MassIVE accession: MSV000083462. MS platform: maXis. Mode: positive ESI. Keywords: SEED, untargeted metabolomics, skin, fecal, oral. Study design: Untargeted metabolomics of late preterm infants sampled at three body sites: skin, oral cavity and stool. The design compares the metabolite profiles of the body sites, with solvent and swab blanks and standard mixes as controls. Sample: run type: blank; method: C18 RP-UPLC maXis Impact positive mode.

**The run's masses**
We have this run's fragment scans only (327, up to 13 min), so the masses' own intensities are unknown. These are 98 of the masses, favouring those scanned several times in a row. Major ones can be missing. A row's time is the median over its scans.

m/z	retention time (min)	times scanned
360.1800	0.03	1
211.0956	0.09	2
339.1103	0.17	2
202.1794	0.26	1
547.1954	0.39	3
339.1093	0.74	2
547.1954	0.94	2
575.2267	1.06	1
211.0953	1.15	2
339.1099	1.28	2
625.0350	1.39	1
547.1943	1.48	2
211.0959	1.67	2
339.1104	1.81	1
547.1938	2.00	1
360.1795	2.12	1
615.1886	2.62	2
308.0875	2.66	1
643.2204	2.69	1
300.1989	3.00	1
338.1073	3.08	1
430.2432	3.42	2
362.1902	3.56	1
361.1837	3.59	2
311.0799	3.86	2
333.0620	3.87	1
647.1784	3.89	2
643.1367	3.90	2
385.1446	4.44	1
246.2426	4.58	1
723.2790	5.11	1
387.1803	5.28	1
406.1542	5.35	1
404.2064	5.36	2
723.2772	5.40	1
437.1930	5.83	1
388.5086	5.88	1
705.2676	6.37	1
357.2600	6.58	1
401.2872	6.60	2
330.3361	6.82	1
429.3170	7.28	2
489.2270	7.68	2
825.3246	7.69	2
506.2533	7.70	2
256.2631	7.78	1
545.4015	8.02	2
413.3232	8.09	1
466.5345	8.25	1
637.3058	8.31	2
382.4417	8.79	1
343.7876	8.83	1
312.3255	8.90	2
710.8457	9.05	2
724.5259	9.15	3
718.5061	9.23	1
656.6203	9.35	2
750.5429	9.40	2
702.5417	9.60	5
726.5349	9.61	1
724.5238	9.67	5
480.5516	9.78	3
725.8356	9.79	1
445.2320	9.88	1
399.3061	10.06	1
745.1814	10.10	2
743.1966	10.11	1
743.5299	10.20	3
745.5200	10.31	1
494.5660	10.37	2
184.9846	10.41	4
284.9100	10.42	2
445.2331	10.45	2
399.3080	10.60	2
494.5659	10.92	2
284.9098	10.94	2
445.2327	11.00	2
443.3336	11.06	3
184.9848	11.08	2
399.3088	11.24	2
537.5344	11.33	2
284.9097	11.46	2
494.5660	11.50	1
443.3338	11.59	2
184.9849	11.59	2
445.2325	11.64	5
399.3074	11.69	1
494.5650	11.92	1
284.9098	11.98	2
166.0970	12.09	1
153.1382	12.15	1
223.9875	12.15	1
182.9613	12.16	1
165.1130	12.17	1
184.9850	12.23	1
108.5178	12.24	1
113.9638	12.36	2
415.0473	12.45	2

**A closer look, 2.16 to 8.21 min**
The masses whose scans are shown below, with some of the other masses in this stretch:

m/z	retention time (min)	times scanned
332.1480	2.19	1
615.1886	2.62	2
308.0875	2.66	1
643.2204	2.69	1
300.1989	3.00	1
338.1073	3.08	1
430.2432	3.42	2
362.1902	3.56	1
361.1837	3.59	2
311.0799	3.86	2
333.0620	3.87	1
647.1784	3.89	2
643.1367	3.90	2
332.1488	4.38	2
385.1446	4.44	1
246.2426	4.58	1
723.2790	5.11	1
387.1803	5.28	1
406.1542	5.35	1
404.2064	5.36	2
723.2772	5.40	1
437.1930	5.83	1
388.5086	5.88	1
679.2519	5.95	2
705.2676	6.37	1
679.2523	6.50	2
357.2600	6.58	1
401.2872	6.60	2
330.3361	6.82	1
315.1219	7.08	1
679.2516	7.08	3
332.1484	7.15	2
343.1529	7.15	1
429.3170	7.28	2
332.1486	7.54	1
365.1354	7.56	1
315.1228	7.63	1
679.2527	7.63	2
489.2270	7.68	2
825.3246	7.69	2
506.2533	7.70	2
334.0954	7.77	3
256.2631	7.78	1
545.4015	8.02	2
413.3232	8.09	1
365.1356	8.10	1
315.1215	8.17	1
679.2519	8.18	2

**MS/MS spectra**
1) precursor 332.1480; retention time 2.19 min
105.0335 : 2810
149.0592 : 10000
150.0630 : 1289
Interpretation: Best structure, with high confidence: Diethylene glycol dibenzoate, O=C(OCCOCCOC(=O)c1ccccc1)c1ccccc1 (C18H18O5, [M+NH4]+).
Ranked candidates for C18H18O5 [M+NH4]+: Diethylene glycol dibenzoate, O=C(OCCOCCOC(=O)c1ccccc1)c1ccccc1: 97%; something else: 3%
Annotated peaks: 105.0335 C7H5O+ benzoyl; 149.0592 C9H9O2+ (*CCOC(=O)c1ccccc1)

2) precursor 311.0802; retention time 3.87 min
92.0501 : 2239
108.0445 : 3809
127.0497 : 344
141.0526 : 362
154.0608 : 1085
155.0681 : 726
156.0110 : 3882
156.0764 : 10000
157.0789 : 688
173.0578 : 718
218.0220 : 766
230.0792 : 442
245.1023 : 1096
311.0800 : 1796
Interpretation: [M+H]+ of C12H14N4O4S, probably Sulfadimethoxine, COc1cc(NS(=O)(=O)c2ccc(N)cc2)nc(OC)n1. Class: Benzene and substituted derivatives.
Ranked candidates for C12H14N4O4S [M+H]+: Sulfadimethoxine, COc1cc(NS(=O)(=O)c2ccc(N)cc2)nc(OC)n1: 79%; sulphamoprine, COc1cc(OC)nc(NS(=O)(=O)c2ccc(N)cc2)n1: 9%; Sulfadoxine, COc1ncnc(NS(=O)(=O)c2ccc(N)cc2)c1OC: 5%; something else: 7%
Annotated peaks: 92.0501 C6H6N+ (*c1ccc(N)cc1); 108.0445 C6H6NO+; 154.0608 C6H8N3O2+ (*Nc1cc(OC)nc(OC)n1); 156.0110 C6H6NO2S+ (*S(=O)(=O)c1ccc(N)cc1); 156.0764 C6H10N3O2+ (*Nc1cc(OC)nc(OC)n1); 173.0578 C6H9N2O4+; 245.1023 C12H13N4O2+ (loss of H2O2S); 311.0800 C12H15N4O4S+ precursor

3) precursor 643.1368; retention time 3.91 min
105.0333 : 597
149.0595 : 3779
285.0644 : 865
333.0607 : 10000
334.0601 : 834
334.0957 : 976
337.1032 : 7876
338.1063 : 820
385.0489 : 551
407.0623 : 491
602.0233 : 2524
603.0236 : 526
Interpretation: Appears at about the same time as scan 2, and together they fit one molecule, C12H14N4O4S, as [M+H]+ there and [2M+Na]+ here. The ion is then C24H28N8NaO8S2+.
Annotated peaks: 105.0333 C7H5O+

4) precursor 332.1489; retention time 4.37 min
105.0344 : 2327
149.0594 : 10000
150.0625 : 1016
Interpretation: Best structure, with high confidence: Diethylene glycol dibenzoate, O=C(OCCOCCOC(=O)c1ccccc1)c1ccccc1 (C18H18O5, [M+NH4]+).
Ranked candidates for C18H18O5 [M+NH4]+: Diethylene glycol dibenzoate, O=C(OCCOCCOC(=O)c1ccccc1)c1ccccc1: 97%; something else: 3%
Annotated peaks: 105.0344 C7H5O+ benzoyl; 149.0594 C9H9O2+ (*CCOC(=O)c1ccccc1)

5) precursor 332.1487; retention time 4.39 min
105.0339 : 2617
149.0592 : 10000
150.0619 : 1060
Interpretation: Best structure, with high confidence: Diethylene glycol dibenzoate, O=C(OCCOCCOC(=O)c1ccccc1)c1ccccc1 (C18H18O5, [M+NH4]+).
Ranked candidates for C18H18O5 [M+NH4]+: Diethylene glycol dibenzoate, O=C(OCCOCCOC(=O)c1ccccc1)c1ccccc1: 97%; something else: 3%
Annotated peaks: 105.0339 C7H5O+ benzoyl; 149.0592 C9H9O2+ (*CCOC(=O)c1ccccc1)

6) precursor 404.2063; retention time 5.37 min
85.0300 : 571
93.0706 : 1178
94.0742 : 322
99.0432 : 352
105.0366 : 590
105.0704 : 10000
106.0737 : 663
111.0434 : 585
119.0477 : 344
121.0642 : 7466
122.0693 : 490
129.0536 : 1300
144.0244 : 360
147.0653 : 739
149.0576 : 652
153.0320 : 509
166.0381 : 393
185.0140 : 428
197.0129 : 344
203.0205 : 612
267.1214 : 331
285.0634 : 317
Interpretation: Ion C22H30NO6+, likely [M+NH4]+ of C22H26O6; structure open.
Ranked candidates for C22H26O6 [M+NH4]+: Cc1ccc(C2OC3COC(c4ccc(C)cc4)OC3C(C(O)CO)O2)cc1: 47%; Cc1ccc(C2OCC(C(O)C(O)C3COC(c4ccc(C)cc4)O3)O2)cc1: 9%; Cc1ccccc1C1OC2COC(c3ccccc3C)OC2C(C(O)CO)O1: 4%; Cc1ccc(C2OCC(C3OC(c4ccc(C)cc4)OC3C(O)CO)O2)cc1: 3%; something else: 37%
Annotated peaks: 85.0300 C4H5O2+; 93.0706 C7H9+; 105.0704 C8H9+; 111.0434 C6H7O2+; 121.0642 C8H9O+; 129.0536 C6H9O3+; 147.0653 C6H11O4+

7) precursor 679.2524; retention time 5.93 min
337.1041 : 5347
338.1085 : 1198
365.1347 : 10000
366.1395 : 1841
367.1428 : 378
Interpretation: Tentative formulas, best first: C40H39O10+, score 0.17.

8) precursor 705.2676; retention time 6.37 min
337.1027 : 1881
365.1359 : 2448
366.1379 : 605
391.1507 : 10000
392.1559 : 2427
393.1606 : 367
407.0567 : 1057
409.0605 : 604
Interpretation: Tentative formulas, best first: C42H41O10+, score 0.14.

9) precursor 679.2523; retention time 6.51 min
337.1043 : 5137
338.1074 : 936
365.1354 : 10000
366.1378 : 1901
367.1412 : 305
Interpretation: Ion C38H40NaO10+, likely [2M+Na]+ of C19H20O5; structure open. Another ion of the same compound would help confirm this.

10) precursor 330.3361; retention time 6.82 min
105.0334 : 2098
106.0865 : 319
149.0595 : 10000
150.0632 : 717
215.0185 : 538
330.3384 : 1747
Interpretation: Ion formula C20H44NO2+; adduct and structure open.

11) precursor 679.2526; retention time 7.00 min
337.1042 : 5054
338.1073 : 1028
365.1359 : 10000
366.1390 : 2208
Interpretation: Tentative formulas, best first: C40H39O10+, score 0.16.

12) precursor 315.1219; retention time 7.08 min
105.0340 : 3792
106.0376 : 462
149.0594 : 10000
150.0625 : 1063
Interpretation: [M+H]+ of C18H18O5, probably Diethylene glycol dibenzoate, O=C(OCCOCCOC(=O)c1ccccc1)c1ccccc1. This scan alone may not settle the call.
Ranked candidates for C18H18O5 [M+H]+: Diethylene glycol dibenzoate, O=C(OCCOCCOC(=O)c1ccccc1)c1ccccc1: 82%; something else: 18%
Annotated peaks: 105.0340 C7H5O+ benzoyl; 149.0594 C9H9O2+ (*CCOC(=O)c1ccccc1)

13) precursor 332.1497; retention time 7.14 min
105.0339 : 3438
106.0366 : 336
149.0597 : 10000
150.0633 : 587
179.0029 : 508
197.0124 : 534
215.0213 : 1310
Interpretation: Best structure, with high confidence: Diethylene glycol dibenzoate, O=C(OCCOCCOC(=O)c1ccccc1)c1ccccc1 (C18H18O5, [M+NH4]+).
Ranked candidates for C18H18O5 [M+NH4]+: Diethylene glycol dibenzoate, O=C(OCCOCCOC(=O)c1ccccc1)c1ccccc1: 95%; something else: 5%
Annotated peaks: 105.0339 C7H5O+ benzoyl; 149.0597 C9H9O2+ (*CCOC(=O)c1ccccc1)

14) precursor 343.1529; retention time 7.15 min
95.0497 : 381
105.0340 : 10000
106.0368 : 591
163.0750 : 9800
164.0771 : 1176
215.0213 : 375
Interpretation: Tentatively Di(propylene glycol) dibenzoate, CC(COCC(C)OC(=O)c1ccccc1)OC(=O)c1ccccc1 (C20H22O5, [M+H]+).
Ranked candidates for C20H22O5 [M+H]+: Di(propylene glycol) dibenzoate, CC(COCC(C)OC(=O)c1ccccc1)OC(=O)c1ccccc1: 61%; 2-(2-benzoyloxypropoxy)propyl benzoate, CC(COC(=O)c1ccccc1)OCC(C)OC(=O)c1ccccc1: 11%; 3-(3-benzoyloxypropoxy)propyl benzoate, O=C(OCCCOCCCOC(=O)c1ccccc1)c1ccccc1: 10%; 2-(1-benzoyloxypropan-2-yloxy)propyl benzoate, CC(COC(=O)c1ccccc1)OC(C)COC(=O)c1ccccc1: 9%; something else: 9%
Annotated peaks: 105.0340 C7H5O+; 163.0750 C10H11O2+

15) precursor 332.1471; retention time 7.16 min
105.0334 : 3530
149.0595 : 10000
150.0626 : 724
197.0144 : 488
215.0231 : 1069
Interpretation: Best structure, with high confidence: Diethylene glycol dibenzoate, O=C(OCCOCCOC(=O)c1ccccc1)c1ccccc1 (C18H18O5, [M+NH4]+).
Ranked candidates for C18H18O5 [M+NH4]+: Diethylene glycol dibenzoate, O=C(OCCOCCOC(=O)c1ccccc1)c1ccccc1: 97%; something else: 3%
Annotated peaks: 105.0334 C7H5O+ benzoyl; 149.0595 C9H9O2+ (*CCOC(=O)c1ccccc1)

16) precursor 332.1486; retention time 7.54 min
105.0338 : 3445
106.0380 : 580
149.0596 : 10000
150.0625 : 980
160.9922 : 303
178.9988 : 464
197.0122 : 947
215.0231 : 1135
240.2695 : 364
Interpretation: Best structure, with high confidence: Diethylene glycol dibenzoate, O=C(OCCOCCOC(=O)c1ccccc1)c1ccccc1 (C18H18O5, [M+NH4]+).
Ranked candidates for C18H18O5 [M+NH4]+: Diethylene glycol dibenzoate, O=C(OCCOCCOC(=O)c1ccccc1)c1ccccc1: 95%; something else: 5%
Annotated peaks: 105.0338 C7H5O+ benzoyl; 149.0596 C9H9O2+ (*CCOC(=O)c1ccccc1)

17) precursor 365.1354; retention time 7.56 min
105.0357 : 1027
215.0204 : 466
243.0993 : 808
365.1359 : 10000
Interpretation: Best ion formula, uncertain: C20H22NaO5+. This scan alone may not settle the call.

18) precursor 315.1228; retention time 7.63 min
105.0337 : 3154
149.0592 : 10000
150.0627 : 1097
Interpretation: [M+H]+ of C18H18O5; probably Diethylene glycol dibenzoate, O=C(OCCOCCOC(=O)c1ccccc1)c1ccccc1 or a near isomer.
Ranked candidates for C18H18O5 [M+H]+: Diethylene glycol dibenzoate, O=C(OCCOCCOC(=O)c1ccccc1)c1ccccc1: 42%; something else: 58%
Annotated peaks: 105.0337 C7H5O+; 149.0592 C9H9O2+

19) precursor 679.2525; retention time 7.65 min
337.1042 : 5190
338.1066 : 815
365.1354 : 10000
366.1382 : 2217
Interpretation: Tentative formulas, best first: C40H39O10+, score 0.16.

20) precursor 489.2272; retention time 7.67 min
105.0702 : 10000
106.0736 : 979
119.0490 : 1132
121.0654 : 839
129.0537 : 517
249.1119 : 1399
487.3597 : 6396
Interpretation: Best ion formula, uncertain: C30H33O6+. Another ion of the same compound would help confirm this.
Annotated peaks: 105.0702 C8H9+; 119.0490 C8H7O+; 121.0654 C8H9O+; 129.0537 C6H9O3+; 249.1119 C14H17O4+

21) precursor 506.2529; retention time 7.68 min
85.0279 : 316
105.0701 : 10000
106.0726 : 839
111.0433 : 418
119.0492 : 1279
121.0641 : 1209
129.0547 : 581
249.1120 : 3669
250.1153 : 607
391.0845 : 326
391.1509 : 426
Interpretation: [M+NH4]+ of C30H32O6; a weak lead is Cc1ccc(C2OCC(C3OC(c4ccc(C)cc4)OC4COC(c5ccc(C)cc5)OC43)O2)cc1 or something close to it.
Ranked candidates for C30H32O6 [M+NH4]+: Cc1ccc(C2OCC(C3OC(c4ccc(C)cc4)OC4COC(c5ccc(C)cc5)OC43)O2)cc1: 19%; something else: 81%
Annotated peaks: 105.0701 C8H9+; 111.0433 C6H7O2+; 119.0492 C8H7O+; 121.0641 C8H9O+; 129.0547 C6H9O3+; 249.1120 C14H17O4+; 391.1509 C24H23O5+

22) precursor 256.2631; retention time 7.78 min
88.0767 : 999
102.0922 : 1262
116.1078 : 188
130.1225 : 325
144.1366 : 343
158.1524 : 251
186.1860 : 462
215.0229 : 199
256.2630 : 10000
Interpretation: [M+H]+ of C16H33NO; probably amylamine-C11:0, CCCCCCCCCCC(=O)NCCCCC or a near isomer.
Annotated peaks: 88.0767 C4H10NO+; 102.0922 C5H12NO+; 116.1078 C6H14NO+; 130.1225 C7H16NO+; 158.1524 C9H20NO+ (loss of C7H14); 186.1860 C11H24NO+ (loss of C5H10); 256.2630 C16H34NO+ precursor

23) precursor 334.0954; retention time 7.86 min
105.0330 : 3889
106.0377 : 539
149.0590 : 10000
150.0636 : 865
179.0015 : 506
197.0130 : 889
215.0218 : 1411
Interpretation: Tentative formulas, best first: C15H17N3O4P+, score 0.10.

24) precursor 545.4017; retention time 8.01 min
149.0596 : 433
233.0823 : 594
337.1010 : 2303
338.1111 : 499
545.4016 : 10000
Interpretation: Best ion formula, uncertain: C28H58NaO8+. Another ion of the same compound would help confirm this.

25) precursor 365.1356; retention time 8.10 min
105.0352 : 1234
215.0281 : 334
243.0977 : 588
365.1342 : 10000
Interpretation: Ion C20H22NaO5+, likely [M+Na]+ of C20H22O5; structure open. This scan alone may not settle the call.
Ranked candidates for C20H22O5 [M+Na]+: Di(propylene glycol) dibenzoate, CC(COCC(C)OC(=O)c1ccccc1)OC(=O)c1ccccc1: 18%; 2-(2-benzoyloxypropoxy)propyl benzoate, CC(COC(=O)c1ccccc1)OCC(C)OC(=O)c1ccccc1: 14%; 1-(1-benzoyloxypropoxy)propyl benzoate, CCC(OC(=O)c1ccccc1)OC(CC)OC(=O)c1ccccc1: 6%; 3-(3-benzoyloxypropoxy)propyl benzoate, O=C(OCCCOCCCOC(=O)c1ccccc1)c1ccccc1: 3%; something else: 59%
Annotated peaks: 105.0352 C7H5O+; 243.0977 C13H16NaO3+; 365.1342 C20H22NaO5+ precursor

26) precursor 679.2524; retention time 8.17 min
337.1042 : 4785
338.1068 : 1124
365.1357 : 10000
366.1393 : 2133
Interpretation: Tentative formulas, best first: C40H39O10+, score 0.19.

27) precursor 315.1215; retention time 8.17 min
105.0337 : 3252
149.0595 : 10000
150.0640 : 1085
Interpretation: [M+H]+ of C18H18O5, probably Diethylene glycol dibenzoate, O=C(OCCOCCOC(=O)c1ccccc1)c1ccccc1. This scan alone may not settle the call.
Ranked candidates for C18H18O5 [M+H]+: Diethylene glycol dibenzoate, O=C(OCCOCCOC(=O)c1ccccc1)c1ccccc1: 78%; something else: 22%
Annotated peaks: 105.0337 C7H5O+ benzoyl; 149.0595 C9H9O2+ (*CCOC(=O)c1ccccc1)

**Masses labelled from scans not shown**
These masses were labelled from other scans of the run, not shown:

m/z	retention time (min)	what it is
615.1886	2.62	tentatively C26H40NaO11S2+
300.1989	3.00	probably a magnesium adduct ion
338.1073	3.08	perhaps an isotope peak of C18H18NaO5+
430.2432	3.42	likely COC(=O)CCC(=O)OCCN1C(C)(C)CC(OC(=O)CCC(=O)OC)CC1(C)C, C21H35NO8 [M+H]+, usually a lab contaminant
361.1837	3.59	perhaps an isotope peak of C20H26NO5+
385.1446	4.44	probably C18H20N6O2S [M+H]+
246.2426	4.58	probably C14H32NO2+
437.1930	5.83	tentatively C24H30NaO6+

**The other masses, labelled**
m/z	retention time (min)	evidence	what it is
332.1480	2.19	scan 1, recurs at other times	Diethylene glycol dibenzoate, C18H18O5 [M+NH4]+, usually a lab contaminant (perhaps background, or a peak's tail)
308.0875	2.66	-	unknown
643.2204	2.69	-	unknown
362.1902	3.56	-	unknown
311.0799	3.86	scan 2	likely Sulfadimethoxine, C12H14N4O4S [M+H]+, often an added standard
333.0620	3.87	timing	probably [M+Na]+ of the molecule that gives 311.0799 (likely Sulfadimethoxine), often an added standard
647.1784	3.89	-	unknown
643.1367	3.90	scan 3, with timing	probably [2M+Na]+ of the molecule that gives 311.0799 (likely Sulfadimethoxine), often an added standard
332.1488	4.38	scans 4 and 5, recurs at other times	Diethylene glycol dibenzoate, C18H18O5 [M+NH4]+, usually a lab contaminant (perhaps background, or a peak's tail)
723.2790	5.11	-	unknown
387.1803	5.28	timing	probably [M+H]+ of the molecule that gives 404.2064 (C22H26O6)
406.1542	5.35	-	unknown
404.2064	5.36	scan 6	probably C22H26O6 [M+NH4]+
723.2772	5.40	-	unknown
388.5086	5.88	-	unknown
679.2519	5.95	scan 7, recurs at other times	unknown (perhaps background, or a peak's tail)
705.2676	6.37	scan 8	unknown
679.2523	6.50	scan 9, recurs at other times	probably C19H20O5 [2M+Na]+ (perhaps background, or a peak's tail)
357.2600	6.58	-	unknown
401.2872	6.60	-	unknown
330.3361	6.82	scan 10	probably C20H44NO2+
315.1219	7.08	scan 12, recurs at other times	likely Diethylene glycol dibenzoate, C18H18O5 [M+H]+, usually a lab contaminant (perhaps background, or a peak's tail)
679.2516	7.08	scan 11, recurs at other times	unknown (perhaps background, or a peak's tail)
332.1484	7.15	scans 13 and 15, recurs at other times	Diethylene glycol dibenzoate, C18H18O5 [M+NH4]+, usually a lab contaminant (perhaps background, or a peak's tail)
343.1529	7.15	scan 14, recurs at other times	tentatively Di(propylene glycol) dibenzoate, C20H22O5 [M+H]+, usually a lab contaminant (perhaps background, or a peak's tail)
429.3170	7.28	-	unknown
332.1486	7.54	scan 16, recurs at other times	Diethylene glycol dibenzoate, C18H18O5 [M+NH4]+, usually a lab contaminant (perhaps background, or a peak's tail)
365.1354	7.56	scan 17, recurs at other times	tentatively C20H22NaO5+ (perhaps background, or a peak's tail)
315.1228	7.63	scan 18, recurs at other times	likely Diethylene glycol dibenzoate or an isomer, C18H18O5 [M+H]+, usually a lab contaminant (perhaps background, or a peak's tail)
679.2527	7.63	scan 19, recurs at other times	unknown (perhaps background, or a peak's tail)
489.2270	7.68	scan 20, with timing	probably [M+H]+ of the molecule that gives 506.2533 (C30H32O6), usually a lab contaminant
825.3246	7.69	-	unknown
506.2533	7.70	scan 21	tentatively Cc1ccc(C2OCC(C3OC(c4ccc(C)cc4)OC4COC(c5ccc(C)cc5)OC43)O2)cc1 or an isomer, C30H32O6 [M+NH4]+, usually a lab contaminant
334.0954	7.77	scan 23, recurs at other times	unknown (perhaps background, or a peak's tail)
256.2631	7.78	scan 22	likely amylamine-C11:0 or an isomer, C16H33NO [M+H]+
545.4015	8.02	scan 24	tentatively C28H58NaO8+
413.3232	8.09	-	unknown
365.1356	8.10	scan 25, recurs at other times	probably C20H22O5 [M+Na]+ (perhaps background, or a peak's tail)
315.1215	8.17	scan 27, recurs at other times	likely Diethylene glycol dibenzoate, C18H18O5 [M+H]+, usually a lab contaminant (perhaps background, or a peak's tail)
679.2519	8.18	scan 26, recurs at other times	unknown (perhaps background, or a peak's tail)

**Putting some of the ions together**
- At 3.86 min, 3 masses probably come from one molecule, likely Sulfadimethoxine (C12H14N4O4S), often an added standard: 311.0799 [M+H]+, 333.0620 [M+Na]+ and 643.1367 [2M+Na]+.
- At 5.36 min, 2 masses probably come from one molecule, C22H26O6: 404.2064 [M+NH4]+ and 387.1803 [M+H]+.
- At 7.70 min, 2 masses probably come from one molecule, tentatively Cc1ccc(C2OCC(C3OC(c4ccc(C)cc4)OC4COC(c5ccc(C)cc5)OC43)O2)cc1 or an isomer (C30H32O6), usually a lab contaminant: 506.2533 [M+NH4]+ and 489.2270 [M+H]+.